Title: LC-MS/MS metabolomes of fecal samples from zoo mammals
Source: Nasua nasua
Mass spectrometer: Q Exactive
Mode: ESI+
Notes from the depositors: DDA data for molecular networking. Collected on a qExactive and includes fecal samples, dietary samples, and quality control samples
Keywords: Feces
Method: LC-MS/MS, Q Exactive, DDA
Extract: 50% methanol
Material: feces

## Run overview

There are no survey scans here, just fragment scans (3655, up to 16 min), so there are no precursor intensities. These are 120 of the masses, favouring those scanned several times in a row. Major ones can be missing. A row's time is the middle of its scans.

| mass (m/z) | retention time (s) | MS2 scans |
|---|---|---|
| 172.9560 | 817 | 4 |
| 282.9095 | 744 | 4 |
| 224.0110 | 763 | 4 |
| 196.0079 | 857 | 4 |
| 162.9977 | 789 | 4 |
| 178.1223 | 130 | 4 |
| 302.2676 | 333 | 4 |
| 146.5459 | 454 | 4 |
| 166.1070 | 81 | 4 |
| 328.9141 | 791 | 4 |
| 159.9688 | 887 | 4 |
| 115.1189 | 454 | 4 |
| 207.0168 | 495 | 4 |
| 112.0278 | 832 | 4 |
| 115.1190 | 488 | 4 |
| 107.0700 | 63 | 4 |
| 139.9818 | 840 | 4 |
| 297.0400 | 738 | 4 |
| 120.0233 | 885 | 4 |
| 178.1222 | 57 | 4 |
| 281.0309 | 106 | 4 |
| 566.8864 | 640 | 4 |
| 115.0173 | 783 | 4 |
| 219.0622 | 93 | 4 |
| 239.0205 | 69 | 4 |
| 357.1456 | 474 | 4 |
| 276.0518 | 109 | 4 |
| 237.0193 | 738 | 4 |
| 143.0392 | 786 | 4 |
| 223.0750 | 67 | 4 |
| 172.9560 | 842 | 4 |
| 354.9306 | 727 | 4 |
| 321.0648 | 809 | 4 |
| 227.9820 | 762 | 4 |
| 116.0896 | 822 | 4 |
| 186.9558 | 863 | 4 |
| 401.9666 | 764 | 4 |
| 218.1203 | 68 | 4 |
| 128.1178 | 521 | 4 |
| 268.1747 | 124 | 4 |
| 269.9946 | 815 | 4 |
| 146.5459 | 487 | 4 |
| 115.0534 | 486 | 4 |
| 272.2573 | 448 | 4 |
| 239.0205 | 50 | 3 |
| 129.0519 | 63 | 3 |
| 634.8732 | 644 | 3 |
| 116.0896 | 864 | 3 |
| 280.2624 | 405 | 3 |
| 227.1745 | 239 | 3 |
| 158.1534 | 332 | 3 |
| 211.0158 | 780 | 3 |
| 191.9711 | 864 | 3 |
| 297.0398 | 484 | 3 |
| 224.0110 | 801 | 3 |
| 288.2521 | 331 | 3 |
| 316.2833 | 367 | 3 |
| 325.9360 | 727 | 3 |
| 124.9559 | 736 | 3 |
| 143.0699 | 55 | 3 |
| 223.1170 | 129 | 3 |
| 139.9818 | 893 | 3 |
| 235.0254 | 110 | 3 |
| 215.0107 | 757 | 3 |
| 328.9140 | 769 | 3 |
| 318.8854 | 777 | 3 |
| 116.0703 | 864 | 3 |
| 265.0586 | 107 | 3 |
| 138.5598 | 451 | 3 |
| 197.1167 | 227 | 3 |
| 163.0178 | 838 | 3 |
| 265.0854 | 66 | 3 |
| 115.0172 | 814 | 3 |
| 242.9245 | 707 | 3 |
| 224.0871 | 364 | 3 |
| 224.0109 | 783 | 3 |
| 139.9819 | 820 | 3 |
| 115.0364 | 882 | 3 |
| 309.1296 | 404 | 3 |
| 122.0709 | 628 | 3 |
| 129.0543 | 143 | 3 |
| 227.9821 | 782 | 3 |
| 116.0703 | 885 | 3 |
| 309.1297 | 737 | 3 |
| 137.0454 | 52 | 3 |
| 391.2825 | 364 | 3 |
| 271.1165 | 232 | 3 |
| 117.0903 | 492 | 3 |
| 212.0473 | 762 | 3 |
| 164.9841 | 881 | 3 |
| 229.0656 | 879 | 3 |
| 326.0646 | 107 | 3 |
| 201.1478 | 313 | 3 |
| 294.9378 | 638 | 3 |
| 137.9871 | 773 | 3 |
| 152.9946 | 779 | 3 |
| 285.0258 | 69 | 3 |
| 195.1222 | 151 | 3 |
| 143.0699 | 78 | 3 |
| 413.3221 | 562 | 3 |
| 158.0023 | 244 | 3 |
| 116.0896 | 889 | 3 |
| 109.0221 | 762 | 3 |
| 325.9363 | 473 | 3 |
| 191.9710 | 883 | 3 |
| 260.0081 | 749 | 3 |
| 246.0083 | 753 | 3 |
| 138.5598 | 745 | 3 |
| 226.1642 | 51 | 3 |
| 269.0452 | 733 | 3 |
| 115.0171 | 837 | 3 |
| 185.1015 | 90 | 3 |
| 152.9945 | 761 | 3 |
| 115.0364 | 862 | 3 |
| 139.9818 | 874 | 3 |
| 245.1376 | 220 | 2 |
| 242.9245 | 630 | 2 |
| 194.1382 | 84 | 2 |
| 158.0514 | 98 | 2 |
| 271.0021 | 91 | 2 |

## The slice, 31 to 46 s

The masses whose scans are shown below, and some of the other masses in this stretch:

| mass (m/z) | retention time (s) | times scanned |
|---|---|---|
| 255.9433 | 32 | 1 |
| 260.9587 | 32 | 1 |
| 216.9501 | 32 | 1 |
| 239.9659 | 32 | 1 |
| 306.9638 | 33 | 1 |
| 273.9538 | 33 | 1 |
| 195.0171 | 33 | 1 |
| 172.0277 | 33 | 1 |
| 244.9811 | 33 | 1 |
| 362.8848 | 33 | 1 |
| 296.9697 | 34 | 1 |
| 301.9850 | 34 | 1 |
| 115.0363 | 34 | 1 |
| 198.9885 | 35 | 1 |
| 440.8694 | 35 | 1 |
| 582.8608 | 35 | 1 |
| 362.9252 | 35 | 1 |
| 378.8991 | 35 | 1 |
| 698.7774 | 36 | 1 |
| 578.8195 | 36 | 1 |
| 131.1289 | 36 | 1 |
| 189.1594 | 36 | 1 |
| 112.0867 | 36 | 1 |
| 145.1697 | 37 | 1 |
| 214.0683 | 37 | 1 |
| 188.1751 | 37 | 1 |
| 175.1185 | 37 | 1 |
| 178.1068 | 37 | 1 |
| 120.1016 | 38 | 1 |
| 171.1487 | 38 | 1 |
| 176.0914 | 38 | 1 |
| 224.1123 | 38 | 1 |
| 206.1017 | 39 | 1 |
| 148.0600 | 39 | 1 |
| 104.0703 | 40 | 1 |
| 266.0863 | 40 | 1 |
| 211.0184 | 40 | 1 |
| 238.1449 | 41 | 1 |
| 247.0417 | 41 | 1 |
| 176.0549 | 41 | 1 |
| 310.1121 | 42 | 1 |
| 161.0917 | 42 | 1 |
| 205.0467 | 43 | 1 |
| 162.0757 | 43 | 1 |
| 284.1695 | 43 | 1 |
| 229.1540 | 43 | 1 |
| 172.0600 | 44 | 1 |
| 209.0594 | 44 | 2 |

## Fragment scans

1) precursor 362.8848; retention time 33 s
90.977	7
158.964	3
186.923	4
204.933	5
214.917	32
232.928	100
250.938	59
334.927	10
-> Likely inorganic or metal-containing ion.

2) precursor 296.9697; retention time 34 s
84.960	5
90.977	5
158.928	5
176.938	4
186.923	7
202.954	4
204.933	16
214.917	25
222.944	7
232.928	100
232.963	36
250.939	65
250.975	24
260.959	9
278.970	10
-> Likely inorganic or metal-containing ion.

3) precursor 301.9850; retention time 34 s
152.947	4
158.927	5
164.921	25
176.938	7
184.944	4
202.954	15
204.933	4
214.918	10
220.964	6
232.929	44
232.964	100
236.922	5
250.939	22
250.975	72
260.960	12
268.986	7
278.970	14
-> Likely inorganic or metal-containing ion.

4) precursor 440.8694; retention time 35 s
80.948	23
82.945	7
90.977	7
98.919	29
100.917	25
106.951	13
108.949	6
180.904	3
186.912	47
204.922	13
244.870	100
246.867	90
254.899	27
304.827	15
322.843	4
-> Likely inorganic or metal-containing ion.

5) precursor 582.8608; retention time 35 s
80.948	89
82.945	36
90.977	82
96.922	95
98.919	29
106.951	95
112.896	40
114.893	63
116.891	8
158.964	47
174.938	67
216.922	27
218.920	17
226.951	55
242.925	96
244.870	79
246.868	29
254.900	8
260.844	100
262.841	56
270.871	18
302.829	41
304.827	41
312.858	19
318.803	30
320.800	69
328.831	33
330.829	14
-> Likely inorganic or metal-containing ion.

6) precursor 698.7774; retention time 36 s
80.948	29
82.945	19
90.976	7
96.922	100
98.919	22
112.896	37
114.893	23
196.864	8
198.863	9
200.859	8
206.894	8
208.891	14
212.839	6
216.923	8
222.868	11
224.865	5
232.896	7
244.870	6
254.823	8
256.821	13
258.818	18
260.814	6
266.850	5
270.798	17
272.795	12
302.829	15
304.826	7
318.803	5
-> Likely inorganic or metal-containing ion.

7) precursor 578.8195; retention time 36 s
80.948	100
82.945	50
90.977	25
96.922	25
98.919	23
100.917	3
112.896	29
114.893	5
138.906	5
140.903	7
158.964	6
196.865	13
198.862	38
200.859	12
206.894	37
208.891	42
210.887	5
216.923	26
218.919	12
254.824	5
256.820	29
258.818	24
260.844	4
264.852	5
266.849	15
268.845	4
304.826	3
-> Likely inorganic or metal-containing ion.

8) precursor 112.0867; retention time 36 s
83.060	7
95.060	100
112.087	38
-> Histamine, NCCc1c[nH]cn1; C5H9N3, [M+H]+. No standard was run. Class: Organonitrogen compounds.
Peak assignments:
  83.060 = C4H7N2+
  95.060 = C5H7N2+
  112.087 = precursor
Structure candidates for C5H9N3 [M+H]+, most likely first:
  Histamine, NCCc1c[nH]cn1: 97%
  none of these: 3%

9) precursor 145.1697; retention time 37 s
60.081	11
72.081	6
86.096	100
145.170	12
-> Composition C8H21N2+; not identified further. Class: Organonitrogen compounds.
Peak assignments:
  60.081 = C3H10N+
  72.081 = C4H10N+
  86.096 = C5H12N+
  145.170 = precursor
Structure candidates for C8H21N2 [M]+, most likely first:
  C[N+](C)(C)CCCCCN: 39%
  none of these: 61%

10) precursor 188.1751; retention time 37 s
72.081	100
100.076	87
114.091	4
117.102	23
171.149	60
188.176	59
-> N1-Acetylspermidine, C9H21N3O, [M+H]+, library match (level 2). SMILES CC(=O)NCCCNCCCCN. Class: Organic acids and derivatives / Carboximidic acids and derivatives.
Peak assignments:
  72.081 = C4H10N+ from *CCCCN
  100.076 = C5H10NO+ from *CCCNC(C)=O
  114.091 = C6H12NO+
  117.102 = C5H13N2O+ from *NCCCNC(C)=O
  171.149 = C9H19N2O+
  188.176 = precursor

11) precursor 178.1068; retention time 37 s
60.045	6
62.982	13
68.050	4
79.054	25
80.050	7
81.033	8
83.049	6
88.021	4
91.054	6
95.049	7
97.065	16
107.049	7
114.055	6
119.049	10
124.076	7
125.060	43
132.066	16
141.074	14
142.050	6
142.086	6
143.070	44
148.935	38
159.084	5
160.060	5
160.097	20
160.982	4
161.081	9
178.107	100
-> Ion C7H16NO4+, likely [M+H]+ of C7H15NO4; structure open.
Peak assignments:
  60.045 = C2H6NO+
  68.050 = C4H6N+
  79.054 = C6H7+
  80.050 = C5H6N+
  81.033 = C5H5O+
  83.049 = C5H7O+
  95.049 = C6H7O+
  97.065 = C6H9O+
  107.049 = C7H7O+
  114.055 = C5H8NO2+
  124.076 = C7H10NO+
  125.060 = C7H9O2+
  132.066 = C5H10NO3+
  142.086 = C7H12NO2+
  143.070 = C7H11O3+
  160.097 = C7H14NO3+
  161.081 = C7H13O4+
  178.107 = precursor
Structure candidates for C7H15NO4 [M+H]+, most likely first:
  Validamine, NC1CC(CO)C(O)C(O)C1O: 15%
  none of these: 85%

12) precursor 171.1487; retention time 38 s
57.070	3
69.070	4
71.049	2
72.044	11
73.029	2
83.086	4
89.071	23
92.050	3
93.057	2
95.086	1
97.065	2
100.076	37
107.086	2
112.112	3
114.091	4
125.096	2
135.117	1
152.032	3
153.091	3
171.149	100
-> Comes out with scan 10, and together they fit one molecule, C9H21N3O, as [M+H]+ there and [M+H-NH3]+ here. That would make the ion C9H19N2O+.
Peak assignments:
  57.070 = C4H9+
  69.070 = C5H9+
  71.049 = C4H7O+
  72.044 = C3H6NO+
  83.086 = C6H11+
  89.071 = C3H9N2O+
  92.050 = C6H6N+
  97.065 = C6H9O+
  100.076 = C5H10NO+
  107.086 = C8H11+
  112.112 = C7H14N+
  114.091 = C6H12NO+
  125.096 = C8H13O+
  171.149 = precursor

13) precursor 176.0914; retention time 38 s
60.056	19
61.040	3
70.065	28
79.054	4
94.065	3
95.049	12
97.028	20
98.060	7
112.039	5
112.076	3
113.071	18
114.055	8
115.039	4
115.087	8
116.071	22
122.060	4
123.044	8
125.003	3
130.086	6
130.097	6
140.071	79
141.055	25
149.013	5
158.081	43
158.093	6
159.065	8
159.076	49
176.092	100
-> Ion C7H14NO4+, likely [M+H]+ of C7H13NO4; structure open.
Peak assignments:
  70.065 = C4H8N+
  79.054 = C6H7+
  94.065 = C6H8N+
  95.049 = C6H7O+
  97.028 = C5H5O2+
  98.060 = C5H8NO+
  112.039 = C5H6NO2+
  112.076 = C6H10NO+
  114.055 = C5H8NO2+
  115.039 = C5H7O3+
  116.071 = C5H10NO2+
  122.060 = C7H8NO+
  123.044 = C7H7O2+
  130.086 = C6H12NO2+
  140.071 = C7H10NO2+
  141.055 = C7H9O3+
  158.081 = C7H12NO3+
  159.065 = C7H11O4+
  176.092 = precursor
Structure candidates for C7H13NO4 [M+H]+, most likely first:
  Calistegin B2, OC1C2CCC(O)(N2)C(O)C1O: 8%
  2-[(2S,4S,5S)-5-amino-4-hydroxyoxan-2-yl]acetic acid, NC1COC(CC(=O)O)CC1O: 4%
  none of these: 88%

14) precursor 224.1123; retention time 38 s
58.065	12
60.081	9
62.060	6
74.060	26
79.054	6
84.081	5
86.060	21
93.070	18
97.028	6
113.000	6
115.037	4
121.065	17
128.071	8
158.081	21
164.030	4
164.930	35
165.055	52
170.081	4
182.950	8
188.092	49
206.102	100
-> Ion C8H18NO6+, likely [M+H]+ of C8H17NO6; structure open. Class: Organooxygen compounds.
Peak assignments:
  58.065 = C3H8N+
  60.081 = C3H10N+
  62.060 = C2H8NO+
  74.060 = C3H8NO+
  79.054 = C6H7+
  84.081 = C5H10N+
  86.060 = C4H8NO+
  93.070 = C7H9+
  97.028 = C5H5O2+
  128.071 = C6H10NO2+
  158.081 = C7H12NO3+
  170.081 = C8H12NO3+
  188.092 = C8H14NO4+
  206.102 = C8H16NO5+

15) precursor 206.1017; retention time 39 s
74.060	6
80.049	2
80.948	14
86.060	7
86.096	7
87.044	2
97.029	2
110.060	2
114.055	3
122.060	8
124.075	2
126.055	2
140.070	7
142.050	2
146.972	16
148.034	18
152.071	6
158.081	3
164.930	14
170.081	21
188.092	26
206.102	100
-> Appears at about the same time as scan 14, and together they fit one molecule, C8H17NO6, as [M+H]+ there and [M+H-H2O]+ here. The ion is then C8H16NO5+.
Peak assignments:
  74.060 = C3H8NO+
  80.049 = C5H6N+
  86.060 = C4H8NO+
  86.096 = C5H12N+
  87.044 = C4H7O2+
  97.029 = C5H5O2+
  110.060 = C6H8NO+
  114.055 = C5H8NO2+
  122.060 = C7H8NO+
  124.075 = C7H10NO+
  126.055 = C6H8NO2+
  140.070 = C7H10NO2+
  142.050 = C6H8NO3+
  152.071 = C8H10NO2+
  158.081 = C7H12NO3+
  170.081 = C8H12NO3+
  188.092 = C8H14NO4+
  206.102 = precursor

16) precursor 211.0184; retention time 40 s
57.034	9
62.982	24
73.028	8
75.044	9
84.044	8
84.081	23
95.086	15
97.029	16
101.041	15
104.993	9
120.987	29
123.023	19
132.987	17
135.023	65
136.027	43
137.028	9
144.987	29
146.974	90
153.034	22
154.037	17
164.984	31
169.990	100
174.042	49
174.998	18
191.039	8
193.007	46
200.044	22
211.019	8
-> Precursor loses 2 H2O to 174.998. By mass alone: 97.029 C5H5O2+, 84.044 C4H6NO+, 57.034 C3H5O+.

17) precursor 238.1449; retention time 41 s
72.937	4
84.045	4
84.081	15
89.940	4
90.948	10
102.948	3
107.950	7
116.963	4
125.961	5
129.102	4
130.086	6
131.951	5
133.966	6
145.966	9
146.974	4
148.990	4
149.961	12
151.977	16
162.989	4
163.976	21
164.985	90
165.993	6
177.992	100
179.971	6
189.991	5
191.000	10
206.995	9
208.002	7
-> By mass alone: 130.086 C6H12NO2+, 84.081 C5H10N+.

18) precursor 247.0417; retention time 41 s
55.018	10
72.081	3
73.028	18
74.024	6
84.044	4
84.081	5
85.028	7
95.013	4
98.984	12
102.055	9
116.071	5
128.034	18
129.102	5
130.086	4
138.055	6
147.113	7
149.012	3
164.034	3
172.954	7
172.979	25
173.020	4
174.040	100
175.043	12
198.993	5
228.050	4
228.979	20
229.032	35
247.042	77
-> Best ion formula, uncertain: C7H12NaO8+. This spectrum alone may not be enough to confirm it.

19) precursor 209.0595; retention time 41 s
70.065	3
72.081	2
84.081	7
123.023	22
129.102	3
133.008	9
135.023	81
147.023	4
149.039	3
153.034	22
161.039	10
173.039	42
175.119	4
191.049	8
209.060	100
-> Likely calcium adduct ion: CaC8H13N2O2+. A better scan would help confirm this.

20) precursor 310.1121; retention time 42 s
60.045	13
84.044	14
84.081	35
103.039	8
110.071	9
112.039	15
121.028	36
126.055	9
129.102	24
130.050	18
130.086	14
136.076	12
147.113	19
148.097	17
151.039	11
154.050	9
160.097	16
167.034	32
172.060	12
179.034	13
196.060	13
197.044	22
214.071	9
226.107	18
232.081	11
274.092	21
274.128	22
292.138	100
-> Composition C11H20NO9+; not identified further.
Peak assignments:
  60.045 = C2H6NO+
  84.044 = C4H6NO+
  84.081 = C5H10N+
  103.039 = C4H7O3+
  112.039 = C5H6NO2+
  121.028 = C7H5O2+
  126.055 = C6H8NO2+
  130.050 = C5H8NO3+
  130.086 = C6H12NO2+
  136.076 = C8H10NO+
  148.097 = C6H14NO3+
  151.039 = C8H7O3+
  154.050 = C7H8NO3+
  160.097 = C7H14NO3+
  167.034 = C8H7O4+
  172.060 = C7H10NO4+
  179.034 = C9H7O4+
  196.060 = C9H10NO4+
  197.044 = C9H9O5+
  214.071 = C9H12NO5+
  232.081 = C9H14NO6+
  274.092 = C11H16NO7+

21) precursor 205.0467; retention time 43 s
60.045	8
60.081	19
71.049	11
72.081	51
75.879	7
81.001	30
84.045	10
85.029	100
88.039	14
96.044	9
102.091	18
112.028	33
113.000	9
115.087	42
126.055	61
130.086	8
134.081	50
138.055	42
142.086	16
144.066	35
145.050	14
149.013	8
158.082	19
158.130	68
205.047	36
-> Composition C6H14KO5+; not identified further. Another ion of the same compound would help confirm this.

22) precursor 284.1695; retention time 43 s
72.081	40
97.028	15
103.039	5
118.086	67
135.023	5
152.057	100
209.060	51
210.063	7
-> Best ion formula, uncertain: C11H26NO7+. This spectrum alone may not be enough to confirm it.

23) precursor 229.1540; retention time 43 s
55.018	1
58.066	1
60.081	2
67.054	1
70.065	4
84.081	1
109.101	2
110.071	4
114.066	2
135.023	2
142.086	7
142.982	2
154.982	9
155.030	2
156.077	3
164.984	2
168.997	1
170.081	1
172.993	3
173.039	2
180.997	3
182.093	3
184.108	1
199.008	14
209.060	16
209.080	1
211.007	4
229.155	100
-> Best ion formula, uncertain: C11H21N2O3+. Another ion of the same compound would help confirm this.

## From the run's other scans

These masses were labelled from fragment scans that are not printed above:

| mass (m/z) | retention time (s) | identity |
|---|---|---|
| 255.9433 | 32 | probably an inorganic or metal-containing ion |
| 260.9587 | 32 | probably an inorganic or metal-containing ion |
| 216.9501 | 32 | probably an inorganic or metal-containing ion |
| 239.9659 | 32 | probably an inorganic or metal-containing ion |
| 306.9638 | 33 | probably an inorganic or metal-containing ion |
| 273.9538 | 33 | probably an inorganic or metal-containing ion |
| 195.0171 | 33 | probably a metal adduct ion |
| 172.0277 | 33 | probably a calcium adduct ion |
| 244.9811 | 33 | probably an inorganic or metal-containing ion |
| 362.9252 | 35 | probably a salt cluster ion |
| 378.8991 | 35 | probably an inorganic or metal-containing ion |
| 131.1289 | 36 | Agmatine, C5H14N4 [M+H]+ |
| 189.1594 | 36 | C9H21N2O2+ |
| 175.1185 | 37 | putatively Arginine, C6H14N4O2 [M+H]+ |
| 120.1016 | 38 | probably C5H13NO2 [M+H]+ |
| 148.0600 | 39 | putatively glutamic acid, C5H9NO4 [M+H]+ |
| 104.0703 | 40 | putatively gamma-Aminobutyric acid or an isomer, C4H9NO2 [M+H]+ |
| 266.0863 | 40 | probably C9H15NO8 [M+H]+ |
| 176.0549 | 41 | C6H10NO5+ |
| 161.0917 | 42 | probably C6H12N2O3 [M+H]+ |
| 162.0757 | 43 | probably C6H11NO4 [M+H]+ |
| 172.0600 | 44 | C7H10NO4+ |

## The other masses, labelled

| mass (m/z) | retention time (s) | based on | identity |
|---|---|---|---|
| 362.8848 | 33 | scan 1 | probably an inorganic or metal-containing ion |
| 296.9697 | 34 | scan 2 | probably an inorganic or metal-containing ion |
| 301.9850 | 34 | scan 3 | probably an inorganic or metal-containing ion |
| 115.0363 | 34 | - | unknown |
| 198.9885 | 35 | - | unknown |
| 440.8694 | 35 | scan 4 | probably an inorganic or metal-containing ion |
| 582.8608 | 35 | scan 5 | probably an inorganic or metal-containing ion |
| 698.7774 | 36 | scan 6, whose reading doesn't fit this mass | unknown |
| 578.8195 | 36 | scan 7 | probably an inorganic or metal-containing ion |
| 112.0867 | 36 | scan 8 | Histamine, C5H9N3 [M+H]+ |
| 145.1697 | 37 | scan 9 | C8H21N2+ |
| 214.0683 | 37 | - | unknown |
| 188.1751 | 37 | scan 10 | putatively N1-Acetylspermidine, C9H21N3O [M+H]+ |
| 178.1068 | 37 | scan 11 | probably C7H15NO4 [M+H]+ |
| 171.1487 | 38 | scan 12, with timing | probably [M+H-NH3]+ of the molecule that gives 188.1751 (putatively N1-Acetylspermidine) |
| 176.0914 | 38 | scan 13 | probably C7H13NO4 [M+H]+ |
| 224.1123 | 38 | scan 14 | probably C8H17NO6 [M+H]+ |
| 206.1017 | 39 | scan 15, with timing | probably [M+H-H2O]+ of the molecule that gives 224.1123 (C8H17NO6) |
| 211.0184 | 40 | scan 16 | unknown |
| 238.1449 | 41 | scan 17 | unknown |
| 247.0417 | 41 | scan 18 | tentatively C7H12NaO8+ |
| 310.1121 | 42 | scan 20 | C11H20NO9+ |
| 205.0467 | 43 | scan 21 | probably C6H14KO5+ |
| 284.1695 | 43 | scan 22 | tentatively C11H26NO7+ |
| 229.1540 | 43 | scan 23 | tentatively C11H21N2O3+ |
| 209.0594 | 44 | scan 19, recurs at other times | probably a calcium adduct ion (perhaps background, or a peak's tail) |

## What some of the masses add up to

- At 37 s, 2 masses probably come from one molecule, putatively N1-Acetylspermidine (C9H21N3O): 188.1751 [M+H]+ and 171.1487 [M+H-NH3]+.
- At 38 s, 2 masses probably come from one molecule, C8H17NO6: 224.1123 [M+H]+ and 206.1017 [M+H-H2O]+.